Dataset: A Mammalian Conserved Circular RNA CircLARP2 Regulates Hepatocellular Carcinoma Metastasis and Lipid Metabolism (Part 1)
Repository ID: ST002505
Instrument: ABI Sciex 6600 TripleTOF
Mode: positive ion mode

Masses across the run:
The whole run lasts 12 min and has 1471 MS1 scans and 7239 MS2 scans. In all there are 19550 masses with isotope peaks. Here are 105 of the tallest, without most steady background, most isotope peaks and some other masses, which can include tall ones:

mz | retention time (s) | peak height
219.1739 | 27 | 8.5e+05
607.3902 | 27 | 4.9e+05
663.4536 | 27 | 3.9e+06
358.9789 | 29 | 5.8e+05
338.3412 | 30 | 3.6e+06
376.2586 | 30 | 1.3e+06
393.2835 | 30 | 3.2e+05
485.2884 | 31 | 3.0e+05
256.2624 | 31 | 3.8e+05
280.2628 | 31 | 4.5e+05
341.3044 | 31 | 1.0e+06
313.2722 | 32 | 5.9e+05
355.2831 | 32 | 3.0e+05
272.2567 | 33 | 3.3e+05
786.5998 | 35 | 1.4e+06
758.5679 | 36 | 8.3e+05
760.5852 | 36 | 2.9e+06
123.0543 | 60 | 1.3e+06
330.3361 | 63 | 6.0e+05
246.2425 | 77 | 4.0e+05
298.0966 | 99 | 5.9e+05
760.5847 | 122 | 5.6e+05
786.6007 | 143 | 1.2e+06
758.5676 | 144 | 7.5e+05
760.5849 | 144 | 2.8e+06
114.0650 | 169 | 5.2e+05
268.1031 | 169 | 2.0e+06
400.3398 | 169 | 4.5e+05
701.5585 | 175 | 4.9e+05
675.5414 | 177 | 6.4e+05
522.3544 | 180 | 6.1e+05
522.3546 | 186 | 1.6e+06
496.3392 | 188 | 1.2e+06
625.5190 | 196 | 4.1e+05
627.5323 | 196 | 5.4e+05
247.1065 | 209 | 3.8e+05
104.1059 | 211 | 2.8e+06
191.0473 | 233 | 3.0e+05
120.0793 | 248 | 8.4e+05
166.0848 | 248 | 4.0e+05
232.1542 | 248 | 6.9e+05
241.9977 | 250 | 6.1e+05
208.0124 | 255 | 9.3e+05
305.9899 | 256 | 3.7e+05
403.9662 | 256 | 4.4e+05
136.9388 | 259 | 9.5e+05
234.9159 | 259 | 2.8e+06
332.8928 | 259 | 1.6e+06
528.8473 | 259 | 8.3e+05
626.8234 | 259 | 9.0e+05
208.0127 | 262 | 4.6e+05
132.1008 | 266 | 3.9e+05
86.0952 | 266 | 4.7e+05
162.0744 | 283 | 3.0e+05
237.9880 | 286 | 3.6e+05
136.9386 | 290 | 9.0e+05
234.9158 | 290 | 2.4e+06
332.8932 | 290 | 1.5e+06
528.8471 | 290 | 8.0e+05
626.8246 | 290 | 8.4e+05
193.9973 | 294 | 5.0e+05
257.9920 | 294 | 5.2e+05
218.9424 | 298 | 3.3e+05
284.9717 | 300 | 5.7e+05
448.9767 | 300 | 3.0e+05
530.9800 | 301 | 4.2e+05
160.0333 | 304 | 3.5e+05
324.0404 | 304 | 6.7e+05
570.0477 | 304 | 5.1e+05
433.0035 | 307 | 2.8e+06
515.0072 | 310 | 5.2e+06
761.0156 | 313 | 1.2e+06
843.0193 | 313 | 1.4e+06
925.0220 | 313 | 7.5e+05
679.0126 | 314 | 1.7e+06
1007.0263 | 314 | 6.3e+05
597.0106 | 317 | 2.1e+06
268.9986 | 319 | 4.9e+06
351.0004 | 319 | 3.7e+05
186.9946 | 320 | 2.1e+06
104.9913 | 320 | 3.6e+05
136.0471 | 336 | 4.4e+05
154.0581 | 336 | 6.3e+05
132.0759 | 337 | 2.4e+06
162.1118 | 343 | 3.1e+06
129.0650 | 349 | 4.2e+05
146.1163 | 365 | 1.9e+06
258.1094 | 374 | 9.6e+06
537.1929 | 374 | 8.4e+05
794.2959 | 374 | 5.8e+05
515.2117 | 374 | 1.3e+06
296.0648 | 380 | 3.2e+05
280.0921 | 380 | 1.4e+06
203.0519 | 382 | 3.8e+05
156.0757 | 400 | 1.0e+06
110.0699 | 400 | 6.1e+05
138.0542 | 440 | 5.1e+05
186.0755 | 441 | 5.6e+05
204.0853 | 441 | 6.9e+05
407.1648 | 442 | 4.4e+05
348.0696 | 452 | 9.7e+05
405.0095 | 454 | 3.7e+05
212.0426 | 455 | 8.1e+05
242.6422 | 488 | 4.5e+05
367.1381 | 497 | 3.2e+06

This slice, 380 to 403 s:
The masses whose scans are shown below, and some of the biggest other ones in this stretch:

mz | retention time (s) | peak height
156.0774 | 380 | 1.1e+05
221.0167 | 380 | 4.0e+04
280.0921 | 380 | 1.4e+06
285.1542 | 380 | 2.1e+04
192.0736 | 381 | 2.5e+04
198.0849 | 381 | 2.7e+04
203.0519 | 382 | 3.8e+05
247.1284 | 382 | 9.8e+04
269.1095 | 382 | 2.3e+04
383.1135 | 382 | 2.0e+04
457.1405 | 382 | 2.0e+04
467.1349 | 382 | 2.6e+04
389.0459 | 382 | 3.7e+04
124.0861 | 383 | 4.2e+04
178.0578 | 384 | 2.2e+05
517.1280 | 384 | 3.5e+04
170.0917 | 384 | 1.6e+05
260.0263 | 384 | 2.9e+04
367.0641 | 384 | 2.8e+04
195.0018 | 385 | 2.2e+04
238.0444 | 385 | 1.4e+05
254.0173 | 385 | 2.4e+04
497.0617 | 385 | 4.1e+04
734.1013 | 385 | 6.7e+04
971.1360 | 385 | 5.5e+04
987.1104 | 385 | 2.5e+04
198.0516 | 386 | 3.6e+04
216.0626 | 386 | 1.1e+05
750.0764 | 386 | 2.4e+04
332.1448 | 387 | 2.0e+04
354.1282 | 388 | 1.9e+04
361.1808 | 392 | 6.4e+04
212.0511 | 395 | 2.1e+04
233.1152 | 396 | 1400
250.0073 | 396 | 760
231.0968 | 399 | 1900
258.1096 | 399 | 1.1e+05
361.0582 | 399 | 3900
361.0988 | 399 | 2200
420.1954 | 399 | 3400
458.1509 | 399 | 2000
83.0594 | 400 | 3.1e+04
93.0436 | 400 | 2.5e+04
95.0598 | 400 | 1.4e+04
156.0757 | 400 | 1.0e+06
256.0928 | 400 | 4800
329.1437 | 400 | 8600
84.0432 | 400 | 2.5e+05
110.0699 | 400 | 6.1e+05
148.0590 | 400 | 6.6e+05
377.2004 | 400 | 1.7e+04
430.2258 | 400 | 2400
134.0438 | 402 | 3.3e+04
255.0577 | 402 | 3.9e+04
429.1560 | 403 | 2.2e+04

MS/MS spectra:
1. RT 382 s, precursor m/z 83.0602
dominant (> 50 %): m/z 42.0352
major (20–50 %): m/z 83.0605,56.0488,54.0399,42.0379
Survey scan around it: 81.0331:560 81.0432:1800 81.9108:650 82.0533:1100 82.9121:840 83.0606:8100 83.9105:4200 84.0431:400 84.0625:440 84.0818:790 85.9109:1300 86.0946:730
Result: Composition C4H7N2+; not identified further. (p = 1.00). Class: Azoles.
Peak assignments: 83.0605: precursor; 56.0488: C3H6N+ loss of HCN; 42.0352: C2H4N+ loss of C2H3N

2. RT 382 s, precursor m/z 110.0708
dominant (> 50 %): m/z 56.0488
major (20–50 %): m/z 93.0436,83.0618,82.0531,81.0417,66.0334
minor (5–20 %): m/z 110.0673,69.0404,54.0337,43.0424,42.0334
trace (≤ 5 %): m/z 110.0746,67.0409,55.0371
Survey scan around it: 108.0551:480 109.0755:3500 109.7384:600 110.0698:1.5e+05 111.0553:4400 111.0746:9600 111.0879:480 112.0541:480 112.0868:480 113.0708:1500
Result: Ion C5H8N3+, likely [M+H]+ of C5H7N3; structure open. (p = 0.85).
Peak assignments: 93.0436: C5H5N2+ loss of NH3; 66.0334: C4H4N+ loss of CH4N2; 56.0488: C3H6N+ loss of C2H2N2; 54.0337: C3H4N+ loss of C2H4N2; 42.0334: C2H4N+ loss of C3H4N2

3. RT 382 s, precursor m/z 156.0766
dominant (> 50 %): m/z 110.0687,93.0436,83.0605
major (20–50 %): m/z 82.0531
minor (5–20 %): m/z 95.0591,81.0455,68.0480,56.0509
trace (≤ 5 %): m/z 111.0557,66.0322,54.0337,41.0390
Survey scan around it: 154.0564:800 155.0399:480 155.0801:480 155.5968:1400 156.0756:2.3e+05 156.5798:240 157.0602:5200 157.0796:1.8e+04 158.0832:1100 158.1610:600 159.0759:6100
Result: [M+H]+ of histidine (C6H9N3O2); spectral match. NC(Cc1cnc[nH]1)C(=O)O Stereochemistry is not determined. Class: Carboxylic acids and derivatives.
Peak assignments: 95.0591: C5H7N2+ loss of CH3NO2; 93.0436: C5H5N2+ loss of CH5NO2; 83.0605: C4H7N2+ (piece *Cc1cnc[nH]1); 81.0455: C4H5N2+ (piece *Cc1cnc[nH]1); 54.0337: C3H4N+ loss of C3H6N2O2

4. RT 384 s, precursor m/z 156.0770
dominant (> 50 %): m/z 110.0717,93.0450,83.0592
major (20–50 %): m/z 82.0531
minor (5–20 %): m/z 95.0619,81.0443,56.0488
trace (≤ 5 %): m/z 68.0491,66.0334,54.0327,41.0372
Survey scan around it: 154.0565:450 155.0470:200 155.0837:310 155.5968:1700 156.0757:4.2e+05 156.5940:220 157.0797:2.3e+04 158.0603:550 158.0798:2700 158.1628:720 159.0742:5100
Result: [M+H]+, C6H9N3O2, NC(Cc1cnc[nH]1)C(=O)O, histidine [level 2]. Compound class: Organic acids and derivatives / Carboxylic acids and derivatives.
Peak assignments: 110.0717: C5H8N3+ histidine immonium; 93.0450: C5H5N2+ loss of CH5NO2; 83.0592: C4H7N2+ (piece *Cc1cnc[nH]1); 81.0443: C4H5N2+ (piece *Cc1cnc[nH]1); 68.0491: C4H6N+ loss of C2H4N2O2; 56.0488: C3H6N+ loss of C3H4N2O2

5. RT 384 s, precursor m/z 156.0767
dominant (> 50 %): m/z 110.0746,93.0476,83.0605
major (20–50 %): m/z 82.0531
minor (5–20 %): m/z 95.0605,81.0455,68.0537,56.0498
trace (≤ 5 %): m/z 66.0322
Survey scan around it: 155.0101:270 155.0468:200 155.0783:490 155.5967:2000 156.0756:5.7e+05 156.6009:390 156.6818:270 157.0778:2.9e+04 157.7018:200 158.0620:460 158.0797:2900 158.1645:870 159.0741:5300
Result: Neutral formula C6H9N3O2 ([M+H]+); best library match histidine, SMILES NC(Cc1cnc[nH]1)C(=O)O. Isomers are not excluded. Class: Carboxylic acids and derivatives.
Peak assignments: 95.0605: C5H7N2+ loss of CH3NO2; 83.0605: C4H7N2+ (piece *Cc1cnc[nH]1); 81.0455: C4H5N2+ (piece *Cc1cnc[nH]1); 56.0498: C3H6N+ loss of C3H4N2O2

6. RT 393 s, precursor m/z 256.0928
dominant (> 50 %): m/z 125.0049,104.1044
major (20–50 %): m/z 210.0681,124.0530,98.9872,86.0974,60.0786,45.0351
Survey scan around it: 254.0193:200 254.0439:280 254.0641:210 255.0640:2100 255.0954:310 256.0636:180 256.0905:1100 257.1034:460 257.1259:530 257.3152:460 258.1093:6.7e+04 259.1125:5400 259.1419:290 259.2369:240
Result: Composition C8H19NO6P+; not identified further. A better scan would help confirm this. Some main peaks are unassigned, so the spectrum may be mixed.

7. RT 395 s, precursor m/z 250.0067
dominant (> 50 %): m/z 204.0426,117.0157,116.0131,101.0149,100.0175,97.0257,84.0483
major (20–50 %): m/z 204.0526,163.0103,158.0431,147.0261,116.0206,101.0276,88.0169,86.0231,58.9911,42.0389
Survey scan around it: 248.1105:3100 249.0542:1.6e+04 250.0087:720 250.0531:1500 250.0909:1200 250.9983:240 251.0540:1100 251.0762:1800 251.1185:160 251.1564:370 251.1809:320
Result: Best ion formula, uncertain: C5H10NNaO7P+. Another ion of the same compound would help confirm this. Some main peaks are unassigned, so the spectrum may be mixed. The spectrum may be mixed.

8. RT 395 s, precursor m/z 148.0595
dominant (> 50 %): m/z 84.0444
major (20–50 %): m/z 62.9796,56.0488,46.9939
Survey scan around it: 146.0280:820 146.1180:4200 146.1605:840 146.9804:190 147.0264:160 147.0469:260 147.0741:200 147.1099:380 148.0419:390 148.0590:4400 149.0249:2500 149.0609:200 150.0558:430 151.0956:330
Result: Composition C5H10NO4+; not identified further. (p = 0.98). Class: Carboxylic acids and derivatives. Possibly formed in the source.
Peak assignments: 84.0444: C4H6NO+ loss of CH2O2 + H2O; 56.0488: C3H6N+ loss of C2H4O4

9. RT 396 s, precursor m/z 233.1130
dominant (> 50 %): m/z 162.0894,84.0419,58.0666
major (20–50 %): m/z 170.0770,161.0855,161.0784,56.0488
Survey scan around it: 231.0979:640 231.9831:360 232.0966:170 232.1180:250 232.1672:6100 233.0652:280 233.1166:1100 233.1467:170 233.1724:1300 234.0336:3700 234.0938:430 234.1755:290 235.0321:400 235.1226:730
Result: Best ion formula, uncertain: C9H17N2O5+. A better scan would help confirm this.

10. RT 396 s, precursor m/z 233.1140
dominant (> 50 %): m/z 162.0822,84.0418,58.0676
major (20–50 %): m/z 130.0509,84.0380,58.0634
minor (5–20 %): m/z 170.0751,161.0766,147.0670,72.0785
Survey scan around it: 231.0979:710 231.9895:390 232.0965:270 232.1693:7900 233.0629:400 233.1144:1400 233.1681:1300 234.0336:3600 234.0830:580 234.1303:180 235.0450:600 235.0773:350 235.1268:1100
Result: Best ion formula, uncertain: C9H17N2O5+. A better scan would help confirm this. Some main peaks are unassigned, so the spectrum may be mixed. The spectrum may be mixed.

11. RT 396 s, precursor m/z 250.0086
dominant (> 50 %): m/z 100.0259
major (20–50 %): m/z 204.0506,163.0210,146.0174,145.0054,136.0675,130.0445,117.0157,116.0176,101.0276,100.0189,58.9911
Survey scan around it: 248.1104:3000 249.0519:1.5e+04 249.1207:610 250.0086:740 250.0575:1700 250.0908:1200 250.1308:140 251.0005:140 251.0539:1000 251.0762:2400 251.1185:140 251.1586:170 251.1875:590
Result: Best ion formula, uncertain: C5H10NNaO7P+. Another ion of the same compound would help confirm this. Some main peaks are unassigned, so the spectrum may be mixed. The spectrum may be mixed.

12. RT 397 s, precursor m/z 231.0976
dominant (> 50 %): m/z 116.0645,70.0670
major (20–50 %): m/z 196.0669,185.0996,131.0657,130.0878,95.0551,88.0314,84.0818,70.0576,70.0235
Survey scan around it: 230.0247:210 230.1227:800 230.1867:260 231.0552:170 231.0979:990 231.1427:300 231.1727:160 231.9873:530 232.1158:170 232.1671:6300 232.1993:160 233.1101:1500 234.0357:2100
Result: Composition C9H15N2O5+; not identified further. A better scan would help confirm this. Some main peaks are unassigned, so the spectrum may be mixed.

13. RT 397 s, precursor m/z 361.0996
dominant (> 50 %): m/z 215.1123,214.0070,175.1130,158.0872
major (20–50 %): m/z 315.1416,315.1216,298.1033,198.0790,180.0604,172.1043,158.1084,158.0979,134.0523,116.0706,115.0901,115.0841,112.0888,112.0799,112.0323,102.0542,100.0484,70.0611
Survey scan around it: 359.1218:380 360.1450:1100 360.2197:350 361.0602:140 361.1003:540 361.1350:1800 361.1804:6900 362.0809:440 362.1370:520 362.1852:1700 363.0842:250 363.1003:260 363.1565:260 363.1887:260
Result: Fragments with one fitting formula: 116.0706 C5H10NO2+, 102.0542 C4H8NO2+. No confident formula. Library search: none. The spectrum may be mixed.

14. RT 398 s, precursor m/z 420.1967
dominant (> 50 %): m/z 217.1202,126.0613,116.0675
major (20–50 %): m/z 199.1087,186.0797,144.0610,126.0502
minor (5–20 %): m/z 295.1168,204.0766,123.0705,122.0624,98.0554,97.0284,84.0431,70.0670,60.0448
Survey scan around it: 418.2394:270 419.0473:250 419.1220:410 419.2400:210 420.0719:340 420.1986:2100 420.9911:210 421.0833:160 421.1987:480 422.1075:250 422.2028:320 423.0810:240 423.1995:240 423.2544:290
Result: Ion C17H30N3O9+, likely [M+H]+ of C17H29N3O9; structure open. (p = 0.94). Class: Organooxygen compounds.
Peak assignments: 295.1168: C15H19O6+; 204.0766: C10H10N3O2+; 199.1087: C9H15N2O3+; 97.0284: C5H5O2+; 84.0431: C4H6NO+; 60.0448: C2H6NO+
Candidates for C17H29N3O9 [M+H]+, with the chance of each: 20% CC(=O)NC1C(OC(C)C(N)C(=O)N2CCCC2C(=O)O)OC(CO)C(O)C1O (in silico); 80% not listed

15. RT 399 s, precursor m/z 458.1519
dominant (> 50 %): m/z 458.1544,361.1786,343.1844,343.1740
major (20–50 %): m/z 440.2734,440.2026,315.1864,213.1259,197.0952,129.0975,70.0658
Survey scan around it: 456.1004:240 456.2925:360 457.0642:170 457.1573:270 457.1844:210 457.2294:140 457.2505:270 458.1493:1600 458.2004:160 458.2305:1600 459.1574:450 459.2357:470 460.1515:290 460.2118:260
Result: Elutes with scan 14, and the two masses fit one molecule, C17H29N3O9, as [M+H]+ there and [M+K]+ here. That would make the ion C17H29KN3O9+.
Peak assignments: 458.1544: precursor; 343.1844: C16H27N2O6+ loss of CH2KNO3; 70.0658: C4H8N+

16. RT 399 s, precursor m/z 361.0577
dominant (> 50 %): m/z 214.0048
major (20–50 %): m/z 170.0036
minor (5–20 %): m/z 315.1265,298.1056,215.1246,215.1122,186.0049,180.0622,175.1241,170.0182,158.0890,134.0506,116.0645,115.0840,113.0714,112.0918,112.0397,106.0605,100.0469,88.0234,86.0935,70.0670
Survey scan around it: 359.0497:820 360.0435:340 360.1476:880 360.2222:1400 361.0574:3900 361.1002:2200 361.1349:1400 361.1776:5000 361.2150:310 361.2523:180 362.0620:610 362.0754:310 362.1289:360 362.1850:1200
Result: Fragments with one fitting formula: 113.0714 C5H9N2O+, 112.0397 C5H6NO2+. No confident formula. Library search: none. The spectrum may be mixed.

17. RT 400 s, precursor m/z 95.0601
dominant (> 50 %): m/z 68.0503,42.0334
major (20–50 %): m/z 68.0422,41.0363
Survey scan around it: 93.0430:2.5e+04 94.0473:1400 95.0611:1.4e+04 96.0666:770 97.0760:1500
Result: This mass peaks at the same time as that of scan 3, whose fragments include this mass, so it may be a piece broken off in the ion source. Going by this scan only: Ion C5H7N2+, likely [M+H]+ of C5H6N2; structure open. (p = 0.92).
Peak assignments: 68.0503: C4H6N+ loss of HCN; 42.0334: C2H4N+ loss of C3H3N
Candidates for C5H6N2 [M+H]+, with the chance of each: 34% 3-Pyridinamine, Nc1cccnc1; 66% not listed

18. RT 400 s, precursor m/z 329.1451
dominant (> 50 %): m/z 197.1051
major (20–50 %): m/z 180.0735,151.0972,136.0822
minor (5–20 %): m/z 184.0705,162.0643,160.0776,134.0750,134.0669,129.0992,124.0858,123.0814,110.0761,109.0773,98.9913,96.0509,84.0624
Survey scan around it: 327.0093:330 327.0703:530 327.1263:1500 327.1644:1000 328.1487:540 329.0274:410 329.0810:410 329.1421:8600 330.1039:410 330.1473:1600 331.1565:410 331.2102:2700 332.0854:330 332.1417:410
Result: Precursor loses C5H8O4 to 197.1051. Fragments with one fitting formula: 123.0814 C8H11O+, 109.0773 C6H9N2+. No confident formula. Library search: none.

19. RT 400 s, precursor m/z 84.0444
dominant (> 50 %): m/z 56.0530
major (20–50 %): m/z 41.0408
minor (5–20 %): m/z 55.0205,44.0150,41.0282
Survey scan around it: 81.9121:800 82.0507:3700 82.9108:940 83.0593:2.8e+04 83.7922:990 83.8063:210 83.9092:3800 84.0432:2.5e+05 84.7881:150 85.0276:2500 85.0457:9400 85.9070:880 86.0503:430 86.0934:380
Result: Appears at about the same time as scan 8, which has this ion among its fragments, so it may be a piece broken off in the ion source. From this scan alone: Composition C4H6NO+; not identified further. Possibly formed in the source.

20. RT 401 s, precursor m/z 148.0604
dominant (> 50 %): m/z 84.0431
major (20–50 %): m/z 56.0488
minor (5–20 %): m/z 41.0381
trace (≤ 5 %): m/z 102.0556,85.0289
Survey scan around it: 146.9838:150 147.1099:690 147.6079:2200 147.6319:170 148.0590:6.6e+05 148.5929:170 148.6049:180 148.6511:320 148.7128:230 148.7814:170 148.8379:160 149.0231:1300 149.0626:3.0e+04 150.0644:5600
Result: Neutral formula C5H9NO4 ([M+H]+); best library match glutamic acid, SMILES NC(CCC(=O)O)C(=O)O. Class: Organic acids and derivatives / Carboxylic acids and derivatives.
Peak assignments: 102.0556: C4H8NO2+ loss of CH2O2; 85.0289: C4H5O2+ loss of CH5NO2; 84.0431: C4H6NO+ loss of CH2O2 + H2O; 56.0488: C3H6N+ loss of C2H4O4; 41.0381: C3H5+ loss of C2H5NO4

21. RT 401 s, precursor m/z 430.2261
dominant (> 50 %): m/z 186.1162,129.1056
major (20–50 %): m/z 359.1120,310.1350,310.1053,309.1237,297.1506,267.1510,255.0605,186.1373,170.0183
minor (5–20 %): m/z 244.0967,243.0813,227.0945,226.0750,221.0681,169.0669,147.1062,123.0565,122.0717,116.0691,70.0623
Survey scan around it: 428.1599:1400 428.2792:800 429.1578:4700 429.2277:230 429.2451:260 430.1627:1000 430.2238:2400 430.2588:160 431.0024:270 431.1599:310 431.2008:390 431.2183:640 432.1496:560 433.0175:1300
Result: Ion C18H32N5O7+, likely [M+H]+ of C18H31N5O7; structure open. A better scan would help confirm this. (p = 0.79).
Peak assignments: 310.1350: C9H20N5O7+ loss of C9H12; 267.1510: C17H19N2O+; 255.0605: C10H11N2O6+ loss of C8H21N3O; 170.0183: C5H4N3O4+; 123.0565: C6H7N2O+; 122.0717: C6H8N3+

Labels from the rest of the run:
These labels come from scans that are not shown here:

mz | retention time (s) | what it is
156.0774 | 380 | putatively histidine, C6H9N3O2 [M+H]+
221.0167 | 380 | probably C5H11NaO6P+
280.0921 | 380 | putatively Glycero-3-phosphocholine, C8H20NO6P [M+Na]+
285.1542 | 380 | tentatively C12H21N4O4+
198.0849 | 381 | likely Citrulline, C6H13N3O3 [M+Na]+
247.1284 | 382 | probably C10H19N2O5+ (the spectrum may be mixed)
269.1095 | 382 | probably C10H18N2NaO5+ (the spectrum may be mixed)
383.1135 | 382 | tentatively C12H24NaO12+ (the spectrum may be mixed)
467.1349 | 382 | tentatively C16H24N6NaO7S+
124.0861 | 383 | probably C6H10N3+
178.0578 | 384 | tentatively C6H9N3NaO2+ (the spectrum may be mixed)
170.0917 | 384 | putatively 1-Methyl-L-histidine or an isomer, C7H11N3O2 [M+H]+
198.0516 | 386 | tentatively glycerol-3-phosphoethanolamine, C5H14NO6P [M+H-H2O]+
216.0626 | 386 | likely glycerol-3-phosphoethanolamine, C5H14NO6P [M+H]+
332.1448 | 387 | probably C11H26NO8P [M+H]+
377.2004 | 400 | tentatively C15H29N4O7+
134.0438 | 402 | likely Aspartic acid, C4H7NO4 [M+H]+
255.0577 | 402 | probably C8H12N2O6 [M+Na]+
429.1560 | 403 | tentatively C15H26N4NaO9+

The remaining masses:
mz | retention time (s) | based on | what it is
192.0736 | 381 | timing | probably [M+Na]+ of the molecule that gives 170.0917 (putatively 1-Methyl-L-histidine or an isomer)
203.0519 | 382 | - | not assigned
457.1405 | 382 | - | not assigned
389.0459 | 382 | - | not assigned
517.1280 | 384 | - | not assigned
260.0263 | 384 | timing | probably [M+2Na-H]+ of the molecule that gives 216.0626 (likely glycerol-3-phosphoethanolamine)
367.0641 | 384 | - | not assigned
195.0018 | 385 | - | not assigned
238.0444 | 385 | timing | probably [M+Na]+ of the molecule that gives 216.0626 (likely glycerol-3-phosphoethanolamine)
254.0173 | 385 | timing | probably [M+K]+ of the molecule that gives 216.0626 (likely glycerol-3-phosphoethanolamine)
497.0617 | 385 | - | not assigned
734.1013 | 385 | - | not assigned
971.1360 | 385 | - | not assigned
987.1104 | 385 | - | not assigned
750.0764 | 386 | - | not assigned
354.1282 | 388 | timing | probably [M+Na]+ of the molecule that gives 332.1448 (C11H26NO8P)
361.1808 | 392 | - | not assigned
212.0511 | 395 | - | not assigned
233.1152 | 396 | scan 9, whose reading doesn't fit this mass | not assigned
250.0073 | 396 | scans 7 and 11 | tentatively C5H10NNaO7P+ (the spectrum may be mixed)
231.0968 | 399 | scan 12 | probably C9H15N2O5+ (the spectrum may be mixed)
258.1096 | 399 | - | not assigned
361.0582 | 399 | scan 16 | not assigned
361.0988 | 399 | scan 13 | not assigned
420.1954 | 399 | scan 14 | probably C17H29N3O9 [M+H]+
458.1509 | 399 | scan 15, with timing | probably [M+K]+ of the molecule that gives 420.1954 (C17H29N3O9)
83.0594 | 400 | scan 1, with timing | C4H7N2+, probably an in-source fragment of the molecule that gives 156.0757 (putatively histidine)
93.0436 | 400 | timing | probably an in-source fragment of the molecule that gives 156.0757 (putatively histidine)
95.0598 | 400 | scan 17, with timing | C5H7N2+, probably an in-source fragment of the molecule that gives 156.0757 (putatively histidine)
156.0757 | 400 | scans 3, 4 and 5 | putatively histidine, C6H9N3O2 [M+H]+
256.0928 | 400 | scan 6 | probably C8H19NO6P+ (the spectrum may be mixed)
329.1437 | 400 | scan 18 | not assigned
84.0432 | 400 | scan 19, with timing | C4H6NO+, probably an in-source fragment of the molecule that gives 148.0590 (putatively glutamic acid)
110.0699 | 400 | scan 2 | probably C5H7N3 [M+H]+
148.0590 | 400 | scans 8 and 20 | putatively glutamic acid, C5H9NO4 [M+H]+
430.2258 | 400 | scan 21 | probably C18H31N5O7 [M+H]+

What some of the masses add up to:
- At 384 s, 2 masses probably come from one molecule, putatively 1-Methyl-L-histidine or an isomer (C7H11N3O2): 170.0917 [M+H]+ and 192.0736 [M+Na]+.
- At 386 s, 4 masses probably come from one molecule, likely glycerol-3-phosphoethanolamine (C5H14NO6P): 216.0626 [M+H]+, 238.0444 [M+Na]+, 254.0173 [M+K]+ and 260.0263 [M+2Na-H]+.
- At 387 s, 2 masses probably come from one molecule, C11H26NO8P: 332.1448 [M+H]+ and 354.1282 [M+Na]+.
- At 399 s, 2 masses probably come from one molecule, C17H29N3O9: 420.1954 [M+H]+ and 458.1509 [M+K]+.
- At 400 s, 4 masses probably come from one molecule, putatively histidine (C6H9N3O2): 156.0757 [M+H]+, 83.0594 fragment, 93.0436 fragment and 95.0598 fragment.
- At 400 s, 2 masses probably come from one molecule, putatively glutamic acid (C5H9NO4): 148.0590 [M+H]+ and 84.0432 fragment.